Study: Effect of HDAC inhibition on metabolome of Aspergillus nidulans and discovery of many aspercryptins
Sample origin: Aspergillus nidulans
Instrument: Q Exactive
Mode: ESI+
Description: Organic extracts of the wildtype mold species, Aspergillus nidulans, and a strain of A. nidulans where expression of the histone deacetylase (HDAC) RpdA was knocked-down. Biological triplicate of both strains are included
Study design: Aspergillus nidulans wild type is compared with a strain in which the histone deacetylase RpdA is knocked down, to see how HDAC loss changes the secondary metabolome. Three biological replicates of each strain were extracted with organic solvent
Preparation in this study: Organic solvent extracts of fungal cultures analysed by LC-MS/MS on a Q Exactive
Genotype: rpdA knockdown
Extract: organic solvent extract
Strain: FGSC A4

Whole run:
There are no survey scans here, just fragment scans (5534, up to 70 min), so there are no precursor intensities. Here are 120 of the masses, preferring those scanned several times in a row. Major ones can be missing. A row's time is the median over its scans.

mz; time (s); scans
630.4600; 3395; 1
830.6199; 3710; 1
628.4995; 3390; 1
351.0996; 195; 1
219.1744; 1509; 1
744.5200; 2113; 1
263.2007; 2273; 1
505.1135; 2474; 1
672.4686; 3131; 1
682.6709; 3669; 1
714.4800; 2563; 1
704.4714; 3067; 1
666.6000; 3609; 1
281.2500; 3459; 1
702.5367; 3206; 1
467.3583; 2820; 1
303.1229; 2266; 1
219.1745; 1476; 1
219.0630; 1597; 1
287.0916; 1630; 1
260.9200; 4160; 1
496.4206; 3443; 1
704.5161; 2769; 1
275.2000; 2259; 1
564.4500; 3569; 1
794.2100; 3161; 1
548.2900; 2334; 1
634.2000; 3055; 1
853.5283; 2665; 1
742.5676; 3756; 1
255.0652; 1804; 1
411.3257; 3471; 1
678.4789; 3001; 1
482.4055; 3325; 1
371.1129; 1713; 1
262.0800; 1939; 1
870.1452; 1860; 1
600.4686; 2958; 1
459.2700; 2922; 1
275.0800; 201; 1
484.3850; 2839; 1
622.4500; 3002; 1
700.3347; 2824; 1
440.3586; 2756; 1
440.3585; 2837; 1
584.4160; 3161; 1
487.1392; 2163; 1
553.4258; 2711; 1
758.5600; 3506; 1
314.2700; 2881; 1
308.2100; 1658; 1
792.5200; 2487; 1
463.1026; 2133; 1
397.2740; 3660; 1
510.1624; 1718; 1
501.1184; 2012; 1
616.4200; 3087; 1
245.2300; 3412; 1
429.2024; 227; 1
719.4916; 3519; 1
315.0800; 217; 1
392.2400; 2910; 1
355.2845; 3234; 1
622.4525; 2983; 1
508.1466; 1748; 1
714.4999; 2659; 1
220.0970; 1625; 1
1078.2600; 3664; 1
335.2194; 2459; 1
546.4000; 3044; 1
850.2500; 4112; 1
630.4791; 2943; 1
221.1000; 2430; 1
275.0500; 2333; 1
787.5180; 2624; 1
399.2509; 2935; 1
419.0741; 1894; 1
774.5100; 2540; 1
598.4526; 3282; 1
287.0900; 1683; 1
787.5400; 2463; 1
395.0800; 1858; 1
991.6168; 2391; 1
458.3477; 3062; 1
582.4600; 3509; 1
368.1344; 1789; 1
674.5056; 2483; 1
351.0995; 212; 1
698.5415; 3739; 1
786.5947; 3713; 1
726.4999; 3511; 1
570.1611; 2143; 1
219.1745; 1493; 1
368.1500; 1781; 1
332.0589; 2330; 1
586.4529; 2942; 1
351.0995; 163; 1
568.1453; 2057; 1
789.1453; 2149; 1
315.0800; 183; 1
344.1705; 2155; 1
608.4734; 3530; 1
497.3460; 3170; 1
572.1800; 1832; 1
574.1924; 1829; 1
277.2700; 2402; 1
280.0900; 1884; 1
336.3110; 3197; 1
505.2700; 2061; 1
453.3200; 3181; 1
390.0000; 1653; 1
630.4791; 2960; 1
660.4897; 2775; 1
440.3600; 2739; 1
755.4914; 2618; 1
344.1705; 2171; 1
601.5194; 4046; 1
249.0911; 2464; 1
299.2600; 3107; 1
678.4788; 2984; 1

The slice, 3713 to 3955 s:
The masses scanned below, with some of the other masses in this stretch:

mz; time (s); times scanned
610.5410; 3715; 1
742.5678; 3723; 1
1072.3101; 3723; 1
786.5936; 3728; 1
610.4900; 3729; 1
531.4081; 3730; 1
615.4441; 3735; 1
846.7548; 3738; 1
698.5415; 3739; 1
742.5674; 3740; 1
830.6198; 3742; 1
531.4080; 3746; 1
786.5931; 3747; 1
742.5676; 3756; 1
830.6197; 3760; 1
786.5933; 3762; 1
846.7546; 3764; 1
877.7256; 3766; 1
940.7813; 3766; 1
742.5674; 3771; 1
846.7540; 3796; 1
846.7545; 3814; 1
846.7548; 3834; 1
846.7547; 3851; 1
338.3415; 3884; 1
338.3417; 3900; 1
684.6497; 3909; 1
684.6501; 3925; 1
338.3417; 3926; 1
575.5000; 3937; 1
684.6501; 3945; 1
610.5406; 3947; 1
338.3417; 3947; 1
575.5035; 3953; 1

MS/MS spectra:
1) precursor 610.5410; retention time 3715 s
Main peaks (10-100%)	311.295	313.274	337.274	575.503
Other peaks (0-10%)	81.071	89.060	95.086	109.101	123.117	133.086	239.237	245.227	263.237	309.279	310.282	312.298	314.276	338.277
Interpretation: The fragments point to diacylglycerol: DG 16:0_18:2, C37H68O5, [M+NH4]+.

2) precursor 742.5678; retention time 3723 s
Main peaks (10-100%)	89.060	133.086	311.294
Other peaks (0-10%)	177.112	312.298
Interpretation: Peaks explained: 311.294 C20H39O2+, 133.086 C6H13O3+, 89.060 C4H9O2+. [M+NH4]+ of C38H76O12; a weak lead is CCCCCCCCCCCCCCCCCC(=O)OCCOCCOCCOCCOCCOCCOCCOCCOCCOCCO or something close to it.

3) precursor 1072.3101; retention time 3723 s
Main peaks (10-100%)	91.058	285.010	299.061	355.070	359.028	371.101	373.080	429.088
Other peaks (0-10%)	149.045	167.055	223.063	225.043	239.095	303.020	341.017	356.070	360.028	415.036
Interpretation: Likely siloxane background ion.

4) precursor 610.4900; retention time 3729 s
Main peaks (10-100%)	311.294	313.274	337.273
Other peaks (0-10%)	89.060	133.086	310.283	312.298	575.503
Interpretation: Peaks explained: 313.274 C19H37O3+, 311.294 C20H39O2+. C32H68NO9+; most likely C32H64O9 as [M+NH4]+. No structure assigned.
Candidates for C32H64O9 [M+NH4]+, with the chance of each:
CCCCCCCCCCCCCCCCCC(=O)OCCOCCOCCOCCOCCOCCOCCO: 0.46
something else: 0.54

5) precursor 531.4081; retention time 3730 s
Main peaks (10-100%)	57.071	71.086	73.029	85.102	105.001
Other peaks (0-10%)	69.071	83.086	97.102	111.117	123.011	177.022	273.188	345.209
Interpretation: Fragments: 105.001 C3H5O2S+, 85.102 C6H13+, 71.086 C5H11+. Level 3: C30H58O5S | [M+H]+ | CCCCCCCCCCCCOC(=O)CCSCCC(=O)OCCCCCCC(O)CCCCC or isomer The spectrum does not place double bonds or branches.

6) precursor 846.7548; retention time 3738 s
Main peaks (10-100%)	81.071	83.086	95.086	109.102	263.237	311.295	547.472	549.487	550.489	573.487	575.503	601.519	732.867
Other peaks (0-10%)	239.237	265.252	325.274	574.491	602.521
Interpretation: Assigned ions: 601.519 C39H69O4+, 575.503 C37H67O4+, 573.487 C37H65O4+, 549.487 C35H65O4+, 547.472 C35H63O4+, 95.086 C7H11+. [M+NH4]+ of TG 50:3, C53H96O6 (rule-based lipid annotation). Only the total of carbons and double bonds is known.

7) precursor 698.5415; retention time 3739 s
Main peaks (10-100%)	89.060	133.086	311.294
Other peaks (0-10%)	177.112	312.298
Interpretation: Peaks explained: 311.294 C20H39O2+, 133.086 C6H13O3+, 89.060 C4H9O2+. [M+NH4]+ of C36H72O11; a weak lead is CCCCCCCCCCCCCCCCCC(=O)OCCOCCOCCOCCOCCOCCOCCOCCOCCO or something close to it.

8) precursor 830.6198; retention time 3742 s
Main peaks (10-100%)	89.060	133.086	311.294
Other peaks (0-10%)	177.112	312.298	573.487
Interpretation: Peaks explained: 311.294 C20H39O2+, 133.086 C6H13O3+, 89.060 C4H9O2+. [M+NH4]+ of C42H84O14; a weak lead is CCCCCCCCCCCCCCCCCC(=O)OCCOCCOCCOCCOCCOCCOCCOCCOCCOCCOCCOCCO or something close to it. Class: Fatty Acyls.
Candidates for C42H84O14 [M+NH4]+, with the chance of each:
CCCCCCCCCCCCCCCCCC(=O)OCCOCCOCCOCCOCCOCCOCCOCCOCCOCCOCCOCCO: 0.42
something else: 0.58

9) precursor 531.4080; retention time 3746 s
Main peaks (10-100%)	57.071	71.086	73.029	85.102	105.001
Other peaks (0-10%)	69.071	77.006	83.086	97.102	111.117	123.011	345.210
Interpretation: [M+H]+ of C30H58O5S; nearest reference CCCCCCCCCCCCOC(=O)CCSCCC(=O)OCCCCCCC(O)CCCCC, or a close isomer. Branching and double-bond position are not determined by this spectrum.

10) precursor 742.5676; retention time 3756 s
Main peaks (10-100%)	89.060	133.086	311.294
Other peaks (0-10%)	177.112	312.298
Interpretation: Fragments: 311.294 C20H39O2+, 133.086 C6H13O3+, 89.060 C4H9O2+. [M+NH4]+ of C38H76O12; a weak lead is CCCCCCCCCCCCCCCCCC(=O)OCCOCCOCCOCCOCCOCCOCCOCCOCCOCCO or something close to it. Class: Fatty Acyls.

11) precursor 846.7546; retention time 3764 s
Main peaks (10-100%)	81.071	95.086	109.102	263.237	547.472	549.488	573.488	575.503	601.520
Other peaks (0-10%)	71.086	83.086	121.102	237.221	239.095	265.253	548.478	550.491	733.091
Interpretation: triacylglycerol; TG 50:3; C53H96O6; [M+NH4]+. Only the total of carbons and double bonds is known.

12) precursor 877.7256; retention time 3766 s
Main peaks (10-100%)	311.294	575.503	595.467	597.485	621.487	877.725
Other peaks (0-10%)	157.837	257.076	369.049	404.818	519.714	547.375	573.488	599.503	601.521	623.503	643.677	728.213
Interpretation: Fragment formulas: 621.487 C39H66NaO4+, 597.485 C37H66NaO4+, 311.294 C20H39O2+. Ion formula probably C55H98NaO6+.

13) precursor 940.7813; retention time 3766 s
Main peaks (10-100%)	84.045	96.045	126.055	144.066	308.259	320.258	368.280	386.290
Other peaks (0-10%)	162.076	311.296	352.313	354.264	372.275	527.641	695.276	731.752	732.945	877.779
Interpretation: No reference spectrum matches. Formula: undetermined. Low-mass fragments fit 144.066 C6H10NO3+, 126.055 C6H8NO2+, 96.045 C5H6NO+, 84.045 C4H6NO+.

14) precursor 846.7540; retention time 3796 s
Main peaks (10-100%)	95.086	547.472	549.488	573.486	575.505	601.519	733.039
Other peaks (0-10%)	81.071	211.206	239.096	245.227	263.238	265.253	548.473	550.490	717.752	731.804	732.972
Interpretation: Assigned ions: 601.519 C39H69O4+, 575.505 C37H67O4+, 549.488 C35H65O4+, 547.472 C35H63O4+, 95.086 C7H11+, 81.071 C6H9+. [M+NH4]+ of TG 50:3, C53H96O6 (rule-based lipid annotation). Only the total of carbons and double bonds is known.

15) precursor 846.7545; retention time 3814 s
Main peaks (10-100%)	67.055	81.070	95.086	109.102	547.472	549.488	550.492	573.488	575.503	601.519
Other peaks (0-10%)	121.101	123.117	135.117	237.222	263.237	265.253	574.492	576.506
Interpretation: Assigned product ions: 575.503 C37H67O4+, 573.488 C37H65O4+, 549.488 C35H65O4+, 547.472 C35H63O4+. triacylglycerol; TG 50:3; C53H96O6; [M+NH4]+. Sum composition; the individual chains are not resolved.

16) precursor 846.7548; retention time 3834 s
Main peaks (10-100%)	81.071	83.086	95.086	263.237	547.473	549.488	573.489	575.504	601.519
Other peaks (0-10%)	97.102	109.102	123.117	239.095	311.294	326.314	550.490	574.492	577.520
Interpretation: Level 3: TG 50:3 | C53H96O6 | [M+NH4]+.

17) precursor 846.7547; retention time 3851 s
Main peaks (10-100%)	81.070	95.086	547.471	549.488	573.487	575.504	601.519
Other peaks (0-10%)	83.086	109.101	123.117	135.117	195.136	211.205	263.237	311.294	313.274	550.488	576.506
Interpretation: Fragments: 601.519 C39H69O4+, 575.504 C37H67O4+, 549.488 C35H65O4+. Lipid: TG 50:3 (C53H96O6, [M+NH4]+).

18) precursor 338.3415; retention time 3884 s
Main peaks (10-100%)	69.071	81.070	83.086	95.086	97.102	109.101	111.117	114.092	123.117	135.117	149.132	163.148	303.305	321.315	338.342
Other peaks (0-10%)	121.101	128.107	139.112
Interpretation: The precursor loses H3N (ammonia) to 321.315. [M+H]+ of FA 22:1 amide, C22H43NO; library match, given at the level the spectrum supports.

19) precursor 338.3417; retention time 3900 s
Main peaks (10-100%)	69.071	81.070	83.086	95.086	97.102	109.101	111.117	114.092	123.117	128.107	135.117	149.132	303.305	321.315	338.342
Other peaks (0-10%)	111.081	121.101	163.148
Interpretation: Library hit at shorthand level: FA 22:1 amide | C22H43NO | [M+H]+.

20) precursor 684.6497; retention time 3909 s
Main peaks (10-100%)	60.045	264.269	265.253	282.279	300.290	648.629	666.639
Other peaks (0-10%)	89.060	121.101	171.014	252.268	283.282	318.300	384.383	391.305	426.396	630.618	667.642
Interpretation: C42H86NO5+; most likely C42H85NO5 as [M+H]+. No structure assigned.

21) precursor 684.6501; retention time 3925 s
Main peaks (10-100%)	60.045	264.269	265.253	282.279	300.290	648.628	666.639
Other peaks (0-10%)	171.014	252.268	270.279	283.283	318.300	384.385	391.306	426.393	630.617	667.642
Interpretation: Peaks explained: 666.639 C42H84NO4+, 282.279 C18H36NO+. C42H86NO5+; most likely C42H85NO5 as [M+H]+. No structure assigned.

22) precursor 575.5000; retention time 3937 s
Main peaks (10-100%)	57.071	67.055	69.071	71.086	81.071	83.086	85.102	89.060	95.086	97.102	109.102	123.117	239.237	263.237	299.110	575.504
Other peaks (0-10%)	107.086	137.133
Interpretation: Ion formula C37H67O4+; adduct and structure open.

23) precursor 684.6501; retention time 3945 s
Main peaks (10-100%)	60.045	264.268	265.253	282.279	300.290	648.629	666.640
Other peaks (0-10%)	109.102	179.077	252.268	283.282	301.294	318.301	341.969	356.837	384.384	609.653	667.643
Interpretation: C42H86NO5+; most likely C42H85NO5 as [M+H]+. No structure assigned. Class: Sphingolipids.

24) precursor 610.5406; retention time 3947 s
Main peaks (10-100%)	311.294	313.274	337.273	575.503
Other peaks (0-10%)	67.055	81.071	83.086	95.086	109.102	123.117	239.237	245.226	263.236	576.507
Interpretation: Fragments: 575.503 C37H67O4+, 313.274 C19H37O3+. diacylglycerol; DG 16:0_18:2; C37H68O5; [M+NH4]+.

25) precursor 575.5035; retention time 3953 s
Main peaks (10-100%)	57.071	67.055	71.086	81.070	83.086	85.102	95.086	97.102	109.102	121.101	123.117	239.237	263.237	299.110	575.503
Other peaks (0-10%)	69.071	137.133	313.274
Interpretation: C37H67O4+; most likely C37H68O5 as [M+H-H2O]+. No structure assigned.

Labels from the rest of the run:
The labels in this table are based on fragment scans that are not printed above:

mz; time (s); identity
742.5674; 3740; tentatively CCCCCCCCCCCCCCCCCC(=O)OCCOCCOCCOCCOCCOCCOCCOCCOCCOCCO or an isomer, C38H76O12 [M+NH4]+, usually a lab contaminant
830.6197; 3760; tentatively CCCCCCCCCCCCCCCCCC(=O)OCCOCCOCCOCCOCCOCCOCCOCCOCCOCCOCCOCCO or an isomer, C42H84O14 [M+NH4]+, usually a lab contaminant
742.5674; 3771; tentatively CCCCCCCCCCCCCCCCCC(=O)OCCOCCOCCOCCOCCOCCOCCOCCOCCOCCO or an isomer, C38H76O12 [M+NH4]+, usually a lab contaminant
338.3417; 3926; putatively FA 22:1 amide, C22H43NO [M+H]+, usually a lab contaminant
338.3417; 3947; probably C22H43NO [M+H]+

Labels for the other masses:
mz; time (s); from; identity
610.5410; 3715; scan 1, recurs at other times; DG 16:0_18:2, C37H68O5 [M+NH4]+ (perhaps background, or a peak's tail)
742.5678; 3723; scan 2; tentatively CCCCCCCCCCCCCCCCCC(=O)OCCOCCOCCOCCOCCOCCOCCOCCOCCOCCO or an isomer, C38H76O12 [M+NH4]+, usually a lab contaminant
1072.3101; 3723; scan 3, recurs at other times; probably a siloxane background ion (perhaps background, or a peak's tail)
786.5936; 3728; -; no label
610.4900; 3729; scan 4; probably C32H64O9 [M+NH4]+
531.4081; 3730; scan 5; tentatively CCCCCCCCCCCCOC(=O)CCSCCC(=O)OCCCCCCC(O)CCCCC or an isomer, C30H58O5S [M+H]+, usually a lab contaminant
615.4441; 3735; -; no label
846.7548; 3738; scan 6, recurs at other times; TG 50:3, C53H96O6 [M+NH4]+ (perhaps background, or a peak's tail)
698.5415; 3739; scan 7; tentatively CCCCCCCCCCCCCCCCCC(=O)OCCOCCOCCOCCOCCOCCOCCOCCOCCO or an isomer, C36H72O11 [M+NH4]+, usually a lab contaminant
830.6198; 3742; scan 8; tentatively CCCCCCCCCCCCCCCCCC(=O)OCCOCCOCCOCCOCCOCCOCCOCCOCCOCCOCCOCCO or an isomer, C42H84O14 [M+NH4]+, usually a lab contaminant
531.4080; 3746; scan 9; tentatively CCCCCCCCCCCCOC(=O)CCSCCC(=O)OCCCCCCC(O)CCCCC or an isomer, C30H58O5S [M+H]+, usually a lab contaminant
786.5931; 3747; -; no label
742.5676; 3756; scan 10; tentatively CCCCCCCCCCCCCCCCCC(=O)OCCOCCOCCOCCOCCOCCOCCOCCOCCOCCO or an isomer, C38H76O12 [M+NH4]+, usually a lab contaminant
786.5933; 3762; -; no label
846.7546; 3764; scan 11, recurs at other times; TG 50:3, C53H96O6 [M+NH4]+ (perhaps background, or a peak's tail)
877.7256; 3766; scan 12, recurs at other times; tentatively C55H98NaO6+ (perhaps background, or a peak's tail)
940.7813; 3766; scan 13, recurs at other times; no label (perhaps background, or a peak's tail)
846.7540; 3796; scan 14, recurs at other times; TG 50:3, C53H96O6 [M+NH4]+ (perhaps background, or a peak's tail)
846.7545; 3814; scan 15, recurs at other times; TG 50:3, C53H96O6 [M+NH4]+ (perhaps background, or a peak's tail)
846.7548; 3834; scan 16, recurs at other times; TG 50:3, C53H96O6 [M+NH4]+ (perhaps background, or a peak's tail)
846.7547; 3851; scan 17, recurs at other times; TG 50:3, C53H96O6 [M+NH4]+ (perhaps background, or a peak's tail)
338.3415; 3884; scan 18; putatively FA 22:1 amide, C22H43NO [M+H]+, usually a lab contaminant
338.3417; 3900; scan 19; putatively FA 22:1 amide, C22H43NO [M+H]+, usually a lab contaminant
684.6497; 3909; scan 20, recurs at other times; probably C42H85NO5 [M+H]+ (perhaps background, or a peak's tail)
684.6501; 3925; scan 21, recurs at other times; probably C42H85NO5 [M+H]+ (perhaps background, or a peak's tail)
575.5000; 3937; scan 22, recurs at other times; C37H67O4+ (perhaps background, or a peak's tail)
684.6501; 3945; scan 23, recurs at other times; probably C42H85NO5 [M+H]+ (perhaps background, or a peak's tail)
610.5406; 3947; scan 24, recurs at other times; DG 16:0_18:2, C37H68O5 [M+NH4]+ (perhaps background, or a peak's tail)
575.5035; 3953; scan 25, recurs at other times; probably C37H68O5 [M+H-H2O]+ (perhaps background, or a peak's tail)